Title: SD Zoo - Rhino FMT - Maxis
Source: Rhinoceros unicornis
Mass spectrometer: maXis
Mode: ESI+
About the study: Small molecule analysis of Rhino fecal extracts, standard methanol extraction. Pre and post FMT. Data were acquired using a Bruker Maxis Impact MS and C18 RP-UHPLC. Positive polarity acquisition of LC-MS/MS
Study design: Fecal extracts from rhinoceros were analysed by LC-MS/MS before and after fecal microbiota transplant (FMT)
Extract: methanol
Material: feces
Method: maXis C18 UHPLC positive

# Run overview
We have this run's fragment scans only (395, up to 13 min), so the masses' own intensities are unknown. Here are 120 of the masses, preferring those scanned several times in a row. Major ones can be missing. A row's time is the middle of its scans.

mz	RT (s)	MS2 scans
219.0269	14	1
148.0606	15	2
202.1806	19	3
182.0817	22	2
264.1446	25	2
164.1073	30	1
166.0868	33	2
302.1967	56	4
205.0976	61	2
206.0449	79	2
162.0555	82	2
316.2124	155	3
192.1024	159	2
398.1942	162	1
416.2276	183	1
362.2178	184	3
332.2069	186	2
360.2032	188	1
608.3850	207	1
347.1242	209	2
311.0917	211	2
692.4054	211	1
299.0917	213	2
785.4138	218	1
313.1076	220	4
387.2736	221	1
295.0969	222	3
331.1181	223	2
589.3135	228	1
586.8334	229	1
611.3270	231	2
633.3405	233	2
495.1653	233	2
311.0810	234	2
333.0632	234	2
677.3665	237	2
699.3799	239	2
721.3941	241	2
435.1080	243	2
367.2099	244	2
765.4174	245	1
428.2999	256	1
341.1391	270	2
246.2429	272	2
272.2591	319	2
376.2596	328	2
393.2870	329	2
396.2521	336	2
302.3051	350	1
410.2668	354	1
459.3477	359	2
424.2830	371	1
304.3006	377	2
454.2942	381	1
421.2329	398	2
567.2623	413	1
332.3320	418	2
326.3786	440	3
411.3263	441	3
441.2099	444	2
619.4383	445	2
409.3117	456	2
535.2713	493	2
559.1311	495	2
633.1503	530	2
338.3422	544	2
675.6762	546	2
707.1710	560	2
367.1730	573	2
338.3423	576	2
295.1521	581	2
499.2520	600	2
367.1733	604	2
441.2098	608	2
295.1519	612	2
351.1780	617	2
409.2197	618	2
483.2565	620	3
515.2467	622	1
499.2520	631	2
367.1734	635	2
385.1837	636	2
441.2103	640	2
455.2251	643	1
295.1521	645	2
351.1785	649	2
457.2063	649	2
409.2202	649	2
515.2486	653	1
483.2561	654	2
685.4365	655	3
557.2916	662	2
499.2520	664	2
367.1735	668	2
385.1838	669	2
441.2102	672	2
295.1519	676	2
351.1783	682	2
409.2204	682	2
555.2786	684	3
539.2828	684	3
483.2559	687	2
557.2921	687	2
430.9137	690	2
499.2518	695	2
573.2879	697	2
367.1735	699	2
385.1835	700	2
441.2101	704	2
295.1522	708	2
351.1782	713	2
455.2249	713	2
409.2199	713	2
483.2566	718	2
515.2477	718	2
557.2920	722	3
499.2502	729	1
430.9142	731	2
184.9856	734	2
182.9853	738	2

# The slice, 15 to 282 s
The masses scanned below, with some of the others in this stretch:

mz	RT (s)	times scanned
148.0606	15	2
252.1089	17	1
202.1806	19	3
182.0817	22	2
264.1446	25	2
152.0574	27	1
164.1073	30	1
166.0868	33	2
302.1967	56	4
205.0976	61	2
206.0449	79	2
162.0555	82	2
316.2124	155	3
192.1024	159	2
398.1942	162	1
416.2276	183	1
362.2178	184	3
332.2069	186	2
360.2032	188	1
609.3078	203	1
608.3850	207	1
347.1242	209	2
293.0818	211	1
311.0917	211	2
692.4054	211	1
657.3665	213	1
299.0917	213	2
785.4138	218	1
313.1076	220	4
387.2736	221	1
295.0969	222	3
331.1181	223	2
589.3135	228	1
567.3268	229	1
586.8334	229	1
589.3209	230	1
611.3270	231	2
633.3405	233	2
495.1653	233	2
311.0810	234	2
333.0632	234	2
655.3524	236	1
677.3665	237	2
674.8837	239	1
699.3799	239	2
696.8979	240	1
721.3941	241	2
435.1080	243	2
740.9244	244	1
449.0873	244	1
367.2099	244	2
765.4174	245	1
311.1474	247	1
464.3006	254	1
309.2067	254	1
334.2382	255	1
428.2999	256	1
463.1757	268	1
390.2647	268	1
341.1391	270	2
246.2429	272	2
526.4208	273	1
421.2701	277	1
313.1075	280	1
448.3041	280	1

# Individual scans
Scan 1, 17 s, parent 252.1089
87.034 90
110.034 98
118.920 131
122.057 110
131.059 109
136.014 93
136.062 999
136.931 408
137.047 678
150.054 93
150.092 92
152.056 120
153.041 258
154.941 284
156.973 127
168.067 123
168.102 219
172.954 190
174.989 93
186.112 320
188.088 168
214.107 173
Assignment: Likely formula C10H13N5O3 ([M+H]+, ion C10H14N5O3+). A better scan would help confirm this.
Peaks: 110.034 = C4H4N3O+ | 136.062 = C5H6N5+ | 137.047 = C5H5N4O+ | 152.056 = C5H6N5O+ | 153.041 = C5H5N4O2+ (C5H9NO lost) | 168.067 = C8H10NO3+ (C2H4N4 lost)
Candidates for C10H13N5O3 [M+H]+, with the chance of each: cordycepin, Nc1ncnc2c1ncn2C1OC(CO)CC1O: 0.08 | 5'-deoxyadenosine, CC1OC(n2cnc3c(N)ncnc32)C(O)C1O: 0.05 | not listed: 0.87

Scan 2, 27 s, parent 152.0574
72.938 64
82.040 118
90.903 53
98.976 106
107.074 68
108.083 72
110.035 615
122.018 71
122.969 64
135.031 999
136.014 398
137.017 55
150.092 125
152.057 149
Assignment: The ion is C5H6N5O+. Class: Imidazopyrimidines. A better scan would help confirm this.
Peaks: 82.040 = C3H4N3+ (C2H2N2O lost) | 110.035 = C4H4N3O+ (CH2N2 lost) | 135.031 = C5H3N4O+ (NH3 lost) | 152.057 = C5H6N5O+ precursor

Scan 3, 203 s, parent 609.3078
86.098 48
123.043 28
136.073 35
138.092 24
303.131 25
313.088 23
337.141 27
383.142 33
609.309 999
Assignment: Ion formula probably C26H50NaO14+. Another ion of the same compound would help confirm this.

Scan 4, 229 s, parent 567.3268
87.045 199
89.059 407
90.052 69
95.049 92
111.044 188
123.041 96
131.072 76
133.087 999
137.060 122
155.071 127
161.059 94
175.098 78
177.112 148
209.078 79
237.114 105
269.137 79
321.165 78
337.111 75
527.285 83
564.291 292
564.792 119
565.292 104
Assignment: Small ions: 89.059 C4H9O2+, 87.045 C4H7O2+. Often a marker: 89.059 (polyethylene glycol unit); isomers are possible.

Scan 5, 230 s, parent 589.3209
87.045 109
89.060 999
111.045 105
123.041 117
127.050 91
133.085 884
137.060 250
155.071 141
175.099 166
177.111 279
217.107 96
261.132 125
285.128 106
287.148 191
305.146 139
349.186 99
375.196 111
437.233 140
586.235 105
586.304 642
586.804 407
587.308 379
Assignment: Small ions: 89.060 C4H9O2+, 87.045 C4H7O2+. Often a marker: 89.060 (polyethylene glycol unit); isomers are possible.

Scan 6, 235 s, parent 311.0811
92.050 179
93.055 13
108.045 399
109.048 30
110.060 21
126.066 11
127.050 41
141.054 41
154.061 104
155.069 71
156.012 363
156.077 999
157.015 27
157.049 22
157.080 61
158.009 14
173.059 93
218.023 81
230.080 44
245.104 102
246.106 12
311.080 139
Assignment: Likely Sulfadimethoxine, COc1cc(NS(=O)(=O)c2ccc(N)cc2)nc(OC)n1 (C12H14N4O4S, [M+H]+). Class: Benzene and substituted derivatives.
Peaks: 92.050 = C6H6N+ | 108.045 = C6H6NO+ | 127.050 = C5H7N2O2+ | 154.061 = C6H8N3O2+ | 156.012 = C6H6NO2S+ | 156.077 = C6H10N3O2+ | 218.023 = C6H8N3O4S+ (C6H7N lost) | 245.104 = C12H13N4O2+ (H2O2S lost) | 311.080 = C12H15N4O4S+ precursor
Candidates for C12H14N4O4S [M+H]+, with the chance of each: Sulfadimethoxine, COc1cc(NS(=O)(=O)c2ccc(N)cc2)nc(OC)n1: 0.79 | sulphamoprine, COc1cc(OC)nc(NS(=O)(=O)c2ccc(N)cc2)n1: 0.09 | Sulfadoxine, COc1ncnc(NS(=O)(=O)c2ccc(N)cc2)c1OC: 0.05 | not listed: 0.07

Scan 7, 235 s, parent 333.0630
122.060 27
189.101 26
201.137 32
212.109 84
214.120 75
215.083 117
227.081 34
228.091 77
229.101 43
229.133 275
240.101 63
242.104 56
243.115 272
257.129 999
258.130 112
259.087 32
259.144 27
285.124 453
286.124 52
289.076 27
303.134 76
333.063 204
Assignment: Appears at about the same time as scan 6, and the two masses fit one molecule, C12H14N4O4S, as [M+H]+ there and [M+Na]+ here. The ion is then C12H14N4NaO4S+.

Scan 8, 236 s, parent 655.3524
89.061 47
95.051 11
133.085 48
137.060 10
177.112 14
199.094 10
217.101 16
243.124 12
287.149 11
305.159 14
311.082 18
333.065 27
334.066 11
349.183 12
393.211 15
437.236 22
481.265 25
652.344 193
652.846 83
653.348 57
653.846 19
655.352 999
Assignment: Small ions: 95.051 C6H7O+, 89.061 C4H9O2+. Often a marker: 89.061 (polyethylene glycol unit); isomers are possible.

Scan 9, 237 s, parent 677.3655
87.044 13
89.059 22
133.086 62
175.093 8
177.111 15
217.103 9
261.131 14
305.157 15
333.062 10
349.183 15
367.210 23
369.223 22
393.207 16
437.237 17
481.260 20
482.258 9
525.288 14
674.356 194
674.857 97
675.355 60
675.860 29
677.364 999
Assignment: Small ions: 89.059 C4H9O2+, 87.044 C4H7O2+.

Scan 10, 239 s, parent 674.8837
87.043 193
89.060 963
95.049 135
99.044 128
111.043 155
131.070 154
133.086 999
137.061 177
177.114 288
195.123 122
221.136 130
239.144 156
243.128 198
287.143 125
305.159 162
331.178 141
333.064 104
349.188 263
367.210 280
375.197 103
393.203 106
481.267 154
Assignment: Small ions: 89.060 C4H9O2+, 87.043 C4H7O2+. Often a marker: 89.060 (polyethylene glycol unit); isomers are possible.

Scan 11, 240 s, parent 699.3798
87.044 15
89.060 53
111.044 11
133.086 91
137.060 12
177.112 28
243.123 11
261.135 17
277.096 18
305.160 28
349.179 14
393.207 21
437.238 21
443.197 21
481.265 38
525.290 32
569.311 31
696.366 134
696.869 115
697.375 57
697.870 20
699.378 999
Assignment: Small ions: 89.060 C4H9O2+, 87.044 C4H7O2+. Often a marker: 89.060 (polyethylene glycol unit); isomers are possible.

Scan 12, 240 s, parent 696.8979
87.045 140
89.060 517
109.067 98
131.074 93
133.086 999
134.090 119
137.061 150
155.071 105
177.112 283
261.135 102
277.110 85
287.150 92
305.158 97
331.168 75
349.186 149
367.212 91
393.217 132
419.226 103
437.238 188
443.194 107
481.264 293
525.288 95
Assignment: Small ions: 89.060 C4H9O2+, 87.045 C4H7O2+. Often a marker: 89.060 (polyethylene glycol unit); isomers are possible.

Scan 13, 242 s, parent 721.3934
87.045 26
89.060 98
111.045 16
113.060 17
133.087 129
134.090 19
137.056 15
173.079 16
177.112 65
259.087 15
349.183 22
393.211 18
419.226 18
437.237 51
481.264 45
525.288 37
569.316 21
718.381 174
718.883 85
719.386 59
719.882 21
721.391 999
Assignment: Small ions: 89.060 C4H9O2+, 87.045 C4H7O2+. Often a marker: 89.060 (polyethylene glycol unit); isomers are possible.

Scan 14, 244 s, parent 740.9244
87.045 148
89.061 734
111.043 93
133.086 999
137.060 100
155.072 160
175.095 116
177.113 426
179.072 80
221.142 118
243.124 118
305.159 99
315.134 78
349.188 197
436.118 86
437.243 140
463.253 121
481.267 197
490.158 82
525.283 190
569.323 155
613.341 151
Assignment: Small ions: 89.061 C4H9O2+, 87.045 C4H7O2+. Often a marker: 89.061 (polyethylene glycol unit); isomers are possible.

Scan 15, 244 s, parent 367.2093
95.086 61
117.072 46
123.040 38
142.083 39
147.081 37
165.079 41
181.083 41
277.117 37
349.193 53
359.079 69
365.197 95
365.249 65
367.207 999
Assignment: Ion formula probably C18H32NaO6+. A better scan would help confirm this.

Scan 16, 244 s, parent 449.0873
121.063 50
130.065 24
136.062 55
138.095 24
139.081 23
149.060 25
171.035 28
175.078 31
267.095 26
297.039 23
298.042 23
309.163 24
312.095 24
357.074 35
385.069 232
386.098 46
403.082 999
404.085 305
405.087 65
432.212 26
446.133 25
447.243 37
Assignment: Ion formula probably C24H17O9+. A better scan would help confirm this.
Peaks: 385.069 = C23H13O6+ (CH2O2 + H2O lost) | 403.082 = C23H15O7+ (CH2O2 lost)

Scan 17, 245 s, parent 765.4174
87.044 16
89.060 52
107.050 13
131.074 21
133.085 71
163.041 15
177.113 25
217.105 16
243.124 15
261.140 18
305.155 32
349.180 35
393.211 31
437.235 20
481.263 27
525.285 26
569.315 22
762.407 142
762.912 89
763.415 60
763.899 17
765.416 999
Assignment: Small ions: 89.060 C4H9O2+, 87.044 C4H7O2+. Often a marker: 89.060 (polyethylene glycol unit); isomers are possible.

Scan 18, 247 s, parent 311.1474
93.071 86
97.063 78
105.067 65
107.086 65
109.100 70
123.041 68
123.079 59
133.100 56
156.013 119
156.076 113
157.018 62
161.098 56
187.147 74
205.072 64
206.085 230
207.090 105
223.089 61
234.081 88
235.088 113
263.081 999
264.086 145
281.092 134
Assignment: Ion formula probably C14H24NaO6+. This spectrum alone may not be enough to confirm it. Much of the strong signal is not assigned to this ion.

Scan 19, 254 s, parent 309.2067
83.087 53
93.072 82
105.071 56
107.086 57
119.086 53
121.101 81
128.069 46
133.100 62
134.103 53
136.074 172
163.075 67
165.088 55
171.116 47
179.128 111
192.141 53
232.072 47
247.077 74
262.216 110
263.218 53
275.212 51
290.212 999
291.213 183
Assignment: Ion formula probably C18H29O4+. A better scan would help confirm this. Much of the strong signal is not assigned to this ion.

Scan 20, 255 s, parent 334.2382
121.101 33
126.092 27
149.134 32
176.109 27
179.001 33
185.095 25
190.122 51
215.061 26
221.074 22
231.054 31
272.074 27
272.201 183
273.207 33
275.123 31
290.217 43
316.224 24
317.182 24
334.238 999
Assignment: Ion formula probably C20H32NO3+.
Peaks: 121.101 = C9H13+ | 126.092 = C7H12NO+ | 149.134 = C11H17+ | 176.109 = C11H14NO+ | 190.122 = C12H16NO+ | 272.201 = C18H26NO+ (C2H6O2 lost) | 334.238 = C20H32NO3+ precursor

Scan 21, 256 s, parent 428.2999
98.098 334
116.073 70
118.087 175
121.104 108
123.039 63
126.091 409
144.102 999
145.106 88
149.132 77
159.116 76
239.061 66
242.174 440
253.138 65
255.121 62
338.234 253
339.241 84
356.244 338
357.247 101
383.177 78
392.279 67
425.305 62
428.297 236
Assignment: Ion formula probably C23H42NO6+.
Peaks: 98.098 = C6H12N+ | 118.087 = C5H12NO2+ | 126.091 = C7H12NO+ | 144.102 = C7H14NO2+ | 149.132 = C11H17+ | 159.116 = C12H15+ | 242.174 = C13H24NO3+ | 255.121 = C13H19O5+ | 338.234 = C19H32NO4+ (C4H10O2 lost) | 356.244 = C19H34NO5+ (C4H8O lost) | 392.279 = C23H38NO4+ (2 H2O lost) | 428.297 = C23H42NO6+ precursor

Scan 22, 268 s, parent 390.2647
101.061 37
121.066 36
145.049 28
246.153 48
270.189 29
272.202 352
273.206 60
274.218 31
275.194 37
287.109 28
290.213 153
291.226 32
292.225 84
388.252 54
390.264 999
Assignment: Likely formula C23H35NO4 ([M+H]+, ion C23H36NO4+).
Peaks: 101.061 = C5H9O2+ | 121.066 = C8H9O+ | 145.049 = C6H9O4+ | 270.189 = C18H24NO+ | 272.202 = C18H26NO+ | 274.218 = C18H28NO+ | 290.213 = C18H28NO2+ | 292.225 = C18H30NO2+ (C5H6O2 lost) | 390.264 = C23H36NO4+ precursor

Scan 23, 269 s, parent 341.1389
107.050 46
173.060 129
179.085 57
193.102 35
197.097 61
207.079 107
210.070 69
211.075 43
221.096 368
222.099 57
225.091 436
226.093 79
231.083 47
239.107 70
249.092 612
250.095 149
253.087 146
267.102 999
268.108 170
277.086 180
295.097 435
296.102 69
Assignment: Likely formula C20H20O5 ([M+H]+, ion C20H21O5+).
Peaks: 107.050 = C7H7O+ | 173.060 = C11H9O2+ | 179.085 = C14H11+ | 197.097 = C14H13O+ | 207.079 = C15H11O+ | 211.075 = C14H11O2+ | 221.096 = C16H13O+ | 225.091 = C15H13O2+ | 231.083 = C17H11O+ | 239.107 = C16H15O2+ | 249.092 = C17H13O2+ (C3H8O3 lost) | 253.087 = C16H13O3+ (C4H8O2 lost) | 267.102 = C17H15O3+ (C3H6O2 lost) | 277.086 = C18H13O3+ | 295.097 = C18H15O4+ (C2H6O lost)

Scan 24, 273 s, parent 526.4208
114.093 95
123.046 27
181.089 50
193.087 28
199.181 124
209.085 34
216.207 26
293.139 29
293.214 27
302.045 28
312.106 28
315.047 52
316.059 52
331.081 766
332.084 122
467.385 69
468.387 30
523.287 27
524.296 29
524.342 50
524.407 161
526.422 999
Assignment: Ion formula probably C29H56N3O5+. This spectrum alone may not be enough to confirm it.

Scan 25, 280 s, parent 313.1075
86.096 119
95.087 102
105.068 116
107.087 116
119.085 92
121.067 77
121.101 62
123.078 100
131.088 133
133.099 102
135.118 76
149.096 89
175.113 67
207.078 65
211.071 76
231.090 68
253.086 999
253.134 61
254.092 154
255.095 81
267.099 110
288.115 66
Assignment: Neutral losses: C2H4O2 to 253.086. Small ions: 135.118 C10H15+, 107.087 C8H11+, 95.087 C7H11+, 86.096 C5H12N+.

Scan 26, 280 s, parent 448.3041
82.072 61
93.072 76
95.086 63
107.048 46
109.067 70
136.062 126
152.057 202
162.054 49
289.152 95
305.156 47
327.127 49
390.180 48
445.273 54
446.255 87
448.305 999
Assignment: Small ions: 109.067 C7H9O+, 95.086 C7H11+, 93.072 C7H9+.

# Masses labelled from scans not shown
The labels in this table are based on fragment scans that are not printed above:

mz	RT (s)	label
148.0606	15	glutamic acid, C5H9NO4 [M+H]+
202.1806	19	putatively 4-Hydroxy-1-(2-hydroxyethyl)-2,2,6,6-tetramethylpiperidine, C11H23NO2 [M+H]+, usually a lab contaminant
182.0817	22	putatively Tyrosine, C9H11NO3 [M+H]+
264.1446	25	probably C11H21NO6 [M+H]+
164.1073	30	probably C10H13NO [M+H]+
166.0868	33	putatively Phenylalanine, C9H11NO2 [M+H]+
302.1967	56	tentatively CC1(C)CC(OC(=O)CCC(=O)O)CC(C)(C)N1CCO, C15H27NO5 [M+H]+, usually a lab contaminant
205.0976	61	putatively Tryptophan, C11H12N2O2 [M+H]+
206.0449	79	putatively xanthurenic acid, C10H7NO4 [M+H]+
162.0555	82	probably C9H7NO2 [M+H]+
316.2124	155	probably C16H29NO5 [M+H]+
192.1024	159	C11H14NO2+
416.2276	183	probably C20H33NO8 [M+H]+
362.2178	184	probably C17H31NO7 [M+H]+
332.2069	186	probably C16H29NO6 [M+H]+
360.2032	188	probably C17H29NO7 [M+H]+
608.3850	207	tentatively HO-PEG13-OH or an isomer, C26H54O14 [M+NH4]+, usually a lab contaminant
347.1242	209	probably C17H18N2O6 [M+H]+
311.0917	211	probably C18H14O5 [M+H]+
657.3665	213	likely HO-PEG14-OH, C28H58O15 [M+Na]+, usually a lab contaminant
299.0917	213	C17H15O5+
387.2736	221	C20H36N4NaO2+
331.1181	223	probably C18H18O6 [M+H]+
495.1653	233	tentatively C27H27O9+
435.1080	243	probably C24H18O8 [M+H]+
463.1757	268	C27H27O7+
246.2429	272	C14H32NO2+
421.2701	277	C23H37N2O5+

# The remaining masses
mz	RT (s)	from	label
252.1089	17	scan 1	probably C10H13N5O3 [M+H]+
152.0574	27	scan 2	probably C5H6N5O+
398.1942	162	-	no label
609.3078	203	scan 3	tentatively C26H50NaO14+
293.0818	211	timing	probably [M+H-H2O]+ of the molecule that gives 311.0917 (C18H14O5)
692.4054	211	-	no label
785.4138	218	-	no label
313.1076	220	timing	probably [M+H-H2O]+ of the molecule that gives 331.1181 (C18H18O6)
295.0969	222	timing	probably [M+H-2H2O]+ of the molecule that gives 331.1181 (C18H18O6)
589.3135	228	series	probably an ethoxylated polymer, in a series 44.026 Da apart in neutral mass
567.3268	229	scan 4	no label
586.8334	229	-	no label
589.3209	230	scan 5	no label
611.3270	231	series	probably an ethoxylated polymer, in a series 44.026 Da apart in neutral mass
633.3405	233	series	probably an ethoxylated polymer, in a series 44.026 Da apart in neutral mass
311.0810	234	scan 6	likely Sulfadimethoxine, C12H14N4O4S [M+H]+, often an added standard
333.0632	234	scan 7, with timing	probably [M+Na]+ of the molecule that gives 311.0810 (likely Sulfadimethoxine), often an added standard
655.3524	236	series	probably an ethoxylated polymer, in a series 44.026 Da apart in neutral mass
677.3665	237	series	probably an ethoxylated polymer, in a series 44.026 Da apart in neutral mass
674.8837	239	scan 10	no label
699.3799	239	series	probably an ethoxylated polymer, in a series 44.026 Da apart in neutral mass
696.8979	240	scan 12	no label
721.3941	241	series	probably an ethoxylated polymer, in a series 44.026 Da apart in neutral mass
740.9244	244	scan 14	no label
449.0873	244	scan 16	tentatively C24H17O9+
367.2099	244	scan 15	tentatively C18H32NaO6+
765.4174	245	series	probably an ethoxylated polymer, in a series 44.026 Da apart in neutral mass
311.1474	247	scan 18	tentatively C14H24NaO6+ (the spectrum may be mixed)
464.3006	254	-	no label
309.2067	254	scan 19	tentatively C18H29O4+ (the spectrum may be mixed)
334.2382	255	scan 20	tentatively C20H32NO3+
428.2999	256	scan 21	tentatively C23H42NO6+
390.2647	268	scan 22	probably C23H35NO4 [M+H]+
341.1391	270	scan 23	probably C20H20O5 [M+H]+
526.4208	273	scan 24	tentatively C29H56N3O5+
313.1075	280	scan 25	no label
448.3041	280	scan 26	no label

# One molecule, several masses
- At 211 s, 2 masses probably come from one molecule, C18H14O5: 311.0917 [M+H]+ and 293.0818 [M+H-H2O]+.
- At 223 s, 3 masses probably come from one molecule, C18H18O6: 331.1181 [M+H]+, 313.1076 [M+H-H2O]+ and 295.0969 [M+H-2H2O]+.
- At 234 s, 2 masses probably come from one molecule, likely Sulfadimethoxine (C12H14N4O4S), often an added standard: 311.0810 [M+H]+ and 333.0632 [M+Na]+.